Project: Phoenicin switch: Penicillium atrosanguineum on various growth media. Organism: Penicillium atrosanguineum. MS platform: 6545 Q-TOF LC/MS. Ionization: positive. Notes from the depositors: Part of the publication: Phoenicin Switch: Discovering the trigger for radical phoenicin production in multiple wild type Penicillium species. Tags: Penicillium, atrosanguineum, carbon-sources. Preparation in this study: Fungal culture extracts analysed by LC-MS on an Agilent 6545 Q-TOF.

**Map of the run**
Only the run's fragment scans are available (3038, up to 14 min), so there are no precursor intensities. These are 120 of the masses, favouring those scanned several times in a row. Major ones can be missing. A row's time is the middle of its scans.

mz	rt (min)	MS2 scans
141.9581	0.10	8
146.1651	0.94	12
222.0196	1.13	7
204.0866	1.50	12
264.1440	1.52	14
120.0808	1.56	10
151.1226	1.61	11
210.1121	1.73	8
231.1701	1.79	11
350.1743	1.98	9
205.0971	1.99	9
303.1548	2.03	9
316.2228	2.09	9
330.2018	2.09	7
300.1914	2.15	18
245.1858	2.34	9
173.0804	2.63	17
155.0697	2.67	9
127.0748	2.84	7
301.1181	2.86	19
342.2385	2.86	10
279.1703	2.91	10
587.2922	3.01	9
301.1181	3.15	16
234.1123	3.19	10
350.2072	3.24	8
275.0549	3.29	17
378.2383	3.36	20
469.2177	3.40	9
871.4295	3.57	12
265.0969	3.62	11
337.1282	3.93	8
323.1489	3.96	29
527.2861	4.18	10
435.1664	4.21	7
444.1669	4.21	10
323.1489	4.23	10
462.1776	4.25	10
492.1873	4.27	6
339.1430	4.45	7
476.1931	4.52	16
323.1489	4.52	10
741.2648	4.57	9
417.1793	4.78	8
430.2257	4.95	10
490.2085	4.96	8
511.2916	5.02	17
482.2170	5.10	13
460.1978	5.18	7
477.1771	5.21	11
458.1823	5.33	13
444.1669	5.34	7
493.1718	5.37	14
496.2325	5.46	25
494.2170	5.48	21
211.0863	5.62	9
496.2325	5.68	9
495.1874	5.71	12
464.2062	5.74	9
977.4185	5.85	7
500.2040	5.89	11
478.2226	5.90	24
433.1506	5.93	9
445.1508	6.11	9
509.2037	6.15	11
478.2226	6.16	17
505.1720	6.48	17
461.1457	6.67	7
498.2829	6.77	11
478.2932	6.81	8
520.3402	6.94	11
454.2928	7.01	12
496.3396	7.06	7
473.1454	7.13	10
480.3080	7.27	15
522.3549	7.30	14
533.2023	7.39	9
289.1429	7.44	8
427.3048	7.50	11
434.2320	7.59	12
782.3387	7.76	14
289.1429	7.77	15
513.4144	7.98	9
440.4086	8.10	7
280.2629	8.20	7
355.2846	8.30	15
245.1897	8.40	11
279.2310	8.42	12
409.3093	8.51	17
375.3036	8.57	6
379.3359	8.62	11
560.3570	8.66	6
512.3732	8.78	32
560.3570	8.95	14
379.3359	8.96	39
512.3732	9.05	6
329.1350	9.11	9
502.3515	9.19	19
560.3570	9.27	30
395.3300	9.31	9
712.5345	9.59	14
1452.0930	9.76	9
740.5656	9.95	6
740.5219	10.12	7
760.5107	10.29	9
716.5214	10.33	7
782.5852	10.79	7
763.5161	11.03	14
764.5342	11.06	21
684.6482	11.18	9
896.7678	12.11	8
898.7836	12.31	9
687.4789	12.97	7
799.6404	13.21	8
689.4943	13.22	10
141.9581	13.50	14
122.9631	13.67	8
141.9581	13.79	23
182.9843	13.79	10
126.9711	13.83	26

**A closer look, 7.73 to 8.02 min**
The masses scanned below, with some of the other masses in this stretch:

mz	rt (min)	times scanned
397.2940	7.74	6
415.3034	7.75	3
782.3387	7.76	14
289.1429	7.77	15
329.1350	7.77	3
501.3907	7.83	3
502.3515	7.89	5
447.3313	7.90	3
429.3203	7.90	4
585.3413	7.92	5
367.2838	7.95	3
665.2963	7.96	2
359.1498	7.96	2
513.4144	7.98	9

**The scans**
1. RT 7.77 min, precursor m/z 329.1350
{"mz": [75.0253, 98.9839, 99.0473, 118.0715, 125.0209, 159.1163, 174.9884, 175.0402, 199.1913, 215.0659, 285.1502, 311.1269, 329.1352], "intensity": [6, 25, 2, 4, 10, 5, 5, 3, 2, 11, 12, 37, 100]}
Ion formula C17H22NaO5+; adduct and structure open. Another ion of the same compound would help confirm this.

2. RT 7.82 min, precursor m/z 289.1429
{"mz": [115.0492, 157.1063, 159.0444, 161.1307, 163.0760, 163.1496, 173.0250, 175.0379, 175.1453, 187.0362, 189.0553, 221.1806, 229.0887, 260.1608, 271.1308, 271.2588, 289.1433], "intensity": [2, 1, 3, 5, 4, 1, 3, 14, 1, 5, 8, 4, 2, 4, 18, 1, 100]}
Tentative composition C17H21O4+.

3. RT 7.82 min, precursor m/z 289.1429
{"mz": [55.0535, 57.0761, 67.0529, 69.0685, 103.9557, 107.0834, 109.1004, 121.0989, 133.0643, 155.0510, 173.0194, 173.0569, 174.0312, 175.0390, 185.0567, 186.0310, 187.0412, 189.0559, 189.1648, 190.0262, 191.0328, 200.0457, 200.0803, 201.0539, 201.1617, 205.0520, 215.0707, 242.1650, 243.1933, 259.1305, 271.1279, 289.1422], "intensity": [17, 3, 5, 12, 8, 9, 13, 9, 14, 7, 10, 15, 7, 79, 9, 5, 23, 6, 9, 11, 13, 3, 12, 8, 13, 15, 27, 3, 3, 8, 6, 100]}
C17H21O4+; most likely C17H20O4 as [M+H]+. No structure assigned.
Peak formulas, by exact mass:
m/z 55.0535 C4H7+
m/z 109.1004 C8H13+ (loss of C9H8O4)
m/z 133.0643 C9H9O+ (loss of C8H12O3)
m/z 175.0390 C10H7O3+ (loss of C7H14O)
m/z 190.0262 C10H6O4+•
m/z 191.0328 C10H7O4+ (loss of C7H14)
m/z 201.0539 C12H9O3+ (loss of C5H12O)
m/z 215.0707 C13H11O3+ (loss of C4H10O)
m/z 289.1422 C17H21O4+ (precursor)
Structure candidates for C17H20O4 [M+H]+, most likely first:
CC(C)=CCCC1(C)C=Cc2c(ccc(C(=O)O)c2O)O1 (0.32)
celaphanol A, CC1(C)CCCC2(C)C1=C(O)C(=O)c1cc(O)c(O)cc12 (0.21)
none of these (0.47)

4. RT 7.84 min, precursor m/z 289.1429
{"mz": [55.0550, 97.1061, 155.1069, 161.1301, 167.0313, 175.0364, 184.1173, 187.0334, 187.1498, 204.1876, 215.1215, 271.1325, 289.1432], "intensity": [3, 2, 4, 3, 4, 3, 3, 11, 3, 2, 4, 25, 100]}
Tentative composition C17H21O4+.
Peak formulas, by exact mass:
m/z 55.0550 C4H7+
m/z 155.1069 C9H15O2+ (loss of C8H6O2)
m/z 271.1325 C17H19O3+ (loss of H2O)
m/z 289.1432 C17H21O4+ (precursor)

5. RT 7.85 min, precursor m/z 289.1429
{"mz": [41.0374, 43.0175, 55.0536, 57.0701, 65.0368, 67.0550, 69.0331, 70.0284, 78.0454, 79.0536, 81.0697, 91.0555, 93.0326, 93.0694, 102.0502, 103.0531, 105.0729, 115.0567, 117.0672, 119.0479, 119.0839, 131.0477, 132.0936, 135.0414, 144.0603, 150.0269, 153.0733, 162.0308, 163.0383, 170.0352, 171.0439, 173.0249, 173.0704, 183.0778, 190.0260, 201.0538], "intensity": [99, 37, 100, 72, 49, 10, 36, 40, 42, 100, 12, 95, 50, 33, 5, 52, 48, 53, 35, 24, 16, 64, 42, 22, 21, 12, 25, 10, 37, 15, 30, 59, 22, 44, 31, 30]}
Ion formula C17H21O4+; adduct and structure open.

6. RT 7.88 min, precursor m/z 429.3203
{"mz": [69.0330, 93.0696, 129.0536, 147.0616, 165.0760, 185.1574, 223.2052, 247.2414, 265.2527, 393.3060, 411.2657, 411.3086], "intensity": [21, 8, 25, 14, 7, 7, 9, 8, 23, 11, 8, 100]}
Tentative composition C24H45O6+.

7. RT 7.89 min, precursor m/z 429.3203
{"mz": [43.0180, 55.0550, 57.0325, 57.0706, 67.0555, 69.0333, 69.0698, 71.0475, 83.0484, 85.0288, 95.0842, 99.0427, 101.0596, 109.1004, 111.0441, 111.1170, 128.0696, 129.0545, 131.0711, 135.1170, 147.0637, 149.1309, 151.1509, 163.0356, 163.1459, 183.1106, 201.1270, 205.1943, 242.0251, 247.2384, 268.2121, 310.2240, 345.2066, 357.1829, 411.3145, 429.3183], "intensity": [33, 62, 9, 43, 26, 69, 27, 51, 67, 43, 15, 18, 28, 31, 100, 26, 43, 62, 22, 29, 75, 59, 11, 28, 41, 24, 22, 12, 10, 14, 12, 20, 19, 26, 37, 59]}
Tentative composition C24H45O6+.
Peak formulas, by exact mass:
m/z 43.0180 C2H3O+
m/z 55.0550 C4H7+
m/z 57.0325 C3H5O+
m/z 57.0706 C4H9+
m/z 69.0333 C4H5O+
m/z 69.0698 C5H9+
m/z 83.0484 C5H7O+
m/z 85.0288 C4H5O2+
m/z 101.0596 C5H9O2+
m/z 109.1004 C8H13+
m/z 111.0441 C6H7O2+
m/z 111.1170 C8H15+
m/z 129.0545 C6H9O3+
m/z 131.0711 C6H11O3+
m/z 135.1170 C10H15+
m/z 201.1270 C14H17O+
m/z 205.1943 C15H25+
m/z 429.3183 C24H45O6+ (precursor)

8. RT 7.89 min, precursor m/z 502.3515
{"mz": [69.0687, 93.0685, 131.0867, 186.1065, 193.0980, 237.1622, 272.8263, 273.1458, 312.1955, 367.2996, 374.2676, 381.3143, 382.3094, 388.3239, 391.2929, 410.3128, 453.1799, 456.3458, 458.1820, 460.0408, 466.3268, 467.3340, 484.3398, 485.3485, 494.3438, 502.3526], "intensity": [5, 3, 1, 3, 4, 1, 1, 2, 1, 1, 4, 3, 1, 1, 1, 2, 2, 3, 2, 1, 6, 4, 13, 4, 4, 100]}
Tentative composition C30H48NO5+. A better scan would help confirm this.

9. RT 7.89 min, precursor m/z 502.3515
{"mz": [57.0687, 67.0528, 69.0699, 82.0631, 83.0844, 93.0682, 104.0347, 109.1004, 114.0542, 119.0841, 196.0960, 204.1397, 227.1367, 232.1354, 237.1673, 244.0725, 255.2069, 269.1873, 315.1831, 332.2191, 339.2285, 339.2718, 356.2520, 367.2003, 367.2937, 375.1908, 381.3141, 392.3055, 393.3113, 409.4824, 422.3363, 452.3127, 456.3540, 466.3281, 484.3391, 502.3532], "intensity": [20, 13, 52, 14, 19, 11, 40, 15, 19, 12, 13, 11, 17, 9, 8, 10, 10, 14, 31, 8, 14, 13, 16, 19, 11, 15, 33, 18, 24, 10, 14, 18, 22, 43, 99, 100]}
Tentative composition C30H48NO5+. A better scan would help confirm this.

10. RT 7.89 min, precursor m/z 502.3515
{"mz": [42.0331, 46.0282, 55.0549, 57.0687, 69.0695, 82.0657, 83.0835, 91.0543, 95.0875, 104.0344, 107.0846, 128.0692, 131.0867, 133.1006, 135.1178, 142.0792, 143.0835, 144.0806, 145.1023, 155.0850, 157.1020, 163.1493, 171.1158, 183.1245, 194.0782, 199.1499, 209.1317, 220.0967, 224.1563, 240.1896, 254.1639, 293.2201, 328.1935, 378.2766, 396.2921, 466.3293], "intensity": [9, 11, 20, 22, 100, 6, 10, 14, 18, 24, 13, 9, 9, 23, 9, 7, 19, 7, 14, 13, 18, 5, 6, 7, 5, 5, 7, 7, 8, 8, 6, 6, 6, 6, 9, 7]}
Tentative composition C30H48NO5+. A better scan would help confirm this.
Peak formulas, by exact mass:
m/z 42.0331 C2H4N+
m/z 46.0282 CH4NO+
m/z 55.0549 C4H7+
m/z 69.0695 C5H9+
m/z 82.0657 C5H8N+
m/z 91.0543 C7H7+
m/z 104.0344 C3H6NO3+
m/z 107.0846 C8H11+
m/z 133.1006 C10H13+
m/z 144.0806 C10H10N+
m/z 155.0850 C12H11+
m/z 157.1020 C12H13+
m/z 171.1158 C13H15+
m/z 209.1317 C16H17+
m/z 220.0967 C12H14NO3+

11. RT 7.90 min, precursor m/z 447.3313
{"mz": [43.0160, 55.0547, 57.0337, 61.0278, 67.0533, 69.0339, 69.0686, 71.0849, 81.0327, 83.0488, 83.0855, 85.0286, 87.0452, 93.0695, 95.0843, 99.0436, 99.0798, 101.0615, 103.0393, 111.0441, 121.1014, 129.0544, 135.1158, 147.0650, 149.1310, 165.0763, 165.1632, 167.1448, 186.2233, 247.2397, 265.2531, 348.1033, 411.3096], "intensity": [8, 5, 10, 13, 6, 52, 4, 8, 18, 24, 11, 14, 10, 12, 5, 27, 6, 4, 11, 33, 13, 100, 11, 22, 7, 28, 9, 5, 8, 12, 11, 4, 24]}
C24H47O7+; most likely C24H46O7 as [M+H]+. No structure assigned. Class: Fatty Acyls.
Peak formulas, by exact mass:
m/z 55.0547 C4H7+
m/z 57.0337 C3H5O+
m/z 61.0278 C2H5O2+
m/z 67.0533 C5H7+
m/z 69.0339 C4H5O+
m/z 71.0849 C5H11+
m/z 81.0327 C5H5O+
m/z 83.0488 C5H7O+
m/z 83.0855 C6H11+
m/z 85.0286 C4H5O2+
m/z 93.0695 C7H9+
m/z 99.0436 C5H7O2+
m/z 99.0798 C6H11O+
m/z 103.0393 C4H7O3+
m/z 111.0441 C6H7O2+
m/z 121.1014 C9H13+
m/z 129.0544 C6H9O3+
m/z 135.1158 C10H15+
m/z 147.0650 C6H11O4+
m/z 165.0763 C6H13O5+
m/z 165.1632 C12H21+
m/z 265.2531 C18H33O+ (loss of C6H14O6)
m/z 411.3096 C24H43O5+ (loss of 2 H2O)

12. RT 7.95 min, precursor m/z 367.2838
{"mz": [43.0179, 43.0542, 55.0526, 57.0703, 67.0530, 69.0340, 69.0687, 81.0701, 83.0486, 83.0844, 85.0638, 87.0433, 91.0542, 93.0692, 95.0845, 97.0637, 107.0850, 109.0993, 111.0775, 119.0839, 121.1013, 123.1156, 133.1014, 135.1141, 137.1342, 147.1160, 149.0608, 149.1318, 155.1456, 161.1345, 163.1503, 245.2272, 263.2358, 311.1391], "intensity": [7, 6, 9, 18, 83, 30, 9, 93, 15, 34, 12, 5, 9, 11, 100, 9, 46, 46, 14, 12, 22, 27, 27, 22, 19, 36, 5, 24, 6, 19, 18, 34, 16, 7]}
C22H39O4+; most likely C22H38O4 as [M+H]+. No structure assigned. Class: Fatty Acyls.
Peak formulas, by exact mass:
m/z 43.0179 C2H3O+
m/z 43.0542 C3H7+
m/z 57.0703 C4H9+
m/z 69.0340 C4H5O+
m/z 81.0701 C6H9+
m/z 83.0486 C5H7O+
m/z 85.0638 C5H9O+
m/z 87.0433 C4H7O2+
m/z 91.0542 C7H7+
m/z 93.0692 C7H9+
m/z 95.0845 C7H11+
m/z 107.0850 C8H11+
m/z 121.1013 C9H13+
m/z 133.1014 C10H13+
m/z 147.1160 C11H15+
m/z 149.1318 C11H17+
m/z 263.2358 C18H31O+ (loss of C4H8O3)

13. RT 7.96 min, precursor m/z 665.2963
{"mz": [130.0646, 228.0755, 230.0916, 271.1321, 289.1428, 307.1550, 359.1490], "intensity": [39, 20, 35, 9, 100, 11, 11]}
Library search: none. Formula: undetermined. Low-mass fragments fit 130.0646 C9H8N+. Possible markers: 130.0646 (indole methylene).

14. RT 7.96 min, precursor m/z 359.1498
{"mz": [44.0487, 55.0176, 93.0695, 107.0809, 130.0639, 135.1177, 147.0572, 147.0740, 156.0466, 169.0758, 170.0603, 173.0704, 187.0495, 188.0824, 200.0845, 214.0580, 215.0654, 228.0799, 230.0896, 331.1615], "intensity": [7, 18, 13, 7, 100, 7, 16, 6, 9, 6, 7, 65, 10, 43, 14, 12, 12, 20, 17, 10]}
C21H19N4O2+; most likely C21H18N4O2 as [M+H]+. No structure assigned.

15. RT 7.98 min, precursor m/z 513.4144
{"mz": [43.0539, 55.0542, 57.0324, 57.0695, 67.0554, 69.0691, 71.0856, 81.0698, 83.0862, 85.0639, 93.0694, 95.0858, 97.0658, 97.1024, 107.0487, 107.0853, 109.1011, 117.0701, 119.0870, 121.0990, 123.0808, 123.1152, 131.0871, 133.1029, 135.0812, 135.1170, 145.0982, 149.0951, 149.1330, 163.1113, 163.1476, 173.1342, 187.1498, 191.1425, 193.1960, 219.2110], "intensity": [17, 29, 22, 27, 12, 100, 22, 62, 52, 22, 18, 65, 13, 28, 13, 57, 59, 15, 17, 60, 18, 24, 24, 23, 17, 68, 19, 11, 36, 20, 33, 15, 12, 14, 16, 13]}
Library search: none. Formula: undetermined. Low-mass fragments fit 163.1476 C12H19+, 163.1113 C11H15O+, 135.1170 C10H15+, 123.0808 C8H11O+, 117.0701 C9H9+, 109.1011 C8H13+, 107.0853 C8H11+, 107.0487 C7H7O+, 95.0858 C7H11+, 93.0694 C7H9+, 81.0698 C6H9+, 71.0856 C5H11+, 57.0695 C4H9+, 55.0542 C4H7+, 43.0539 C3H7+.

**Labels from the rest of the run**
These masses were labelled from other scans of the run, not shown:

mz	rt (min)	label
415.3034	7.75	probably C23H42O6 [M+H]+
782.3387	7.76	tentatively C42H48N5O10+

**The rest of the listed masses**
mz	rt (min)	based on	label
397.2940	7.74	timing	probably [M+H-H2O]+ of the molecule that gives 415.3034 (C23H42O6)
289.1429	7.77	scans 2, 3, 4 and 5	probably C17H20O4 [M+H]+
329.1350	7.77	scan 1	probably C17H22NaO5+
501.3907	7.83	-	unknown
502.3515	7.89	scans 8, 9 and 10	tentatively C30H48NO5+
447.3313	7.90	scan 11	probably C24H46O7 [M+H]+
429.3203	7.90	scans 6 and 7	tentatively C24H45O6+
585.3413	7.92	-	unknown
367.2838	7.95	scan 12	probably C22H38O4 [M+H]+
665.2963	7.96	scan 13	unknown
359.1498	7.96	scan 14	probably C21H18N4O2 [M+H]+
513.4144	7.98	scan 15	unknown

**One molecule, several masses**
- At 7.75 min, 2 masses probably come from one molecule, C23H42O6: 415.3034 [M+H]+ and 397.2940 [M+H-H2O]+.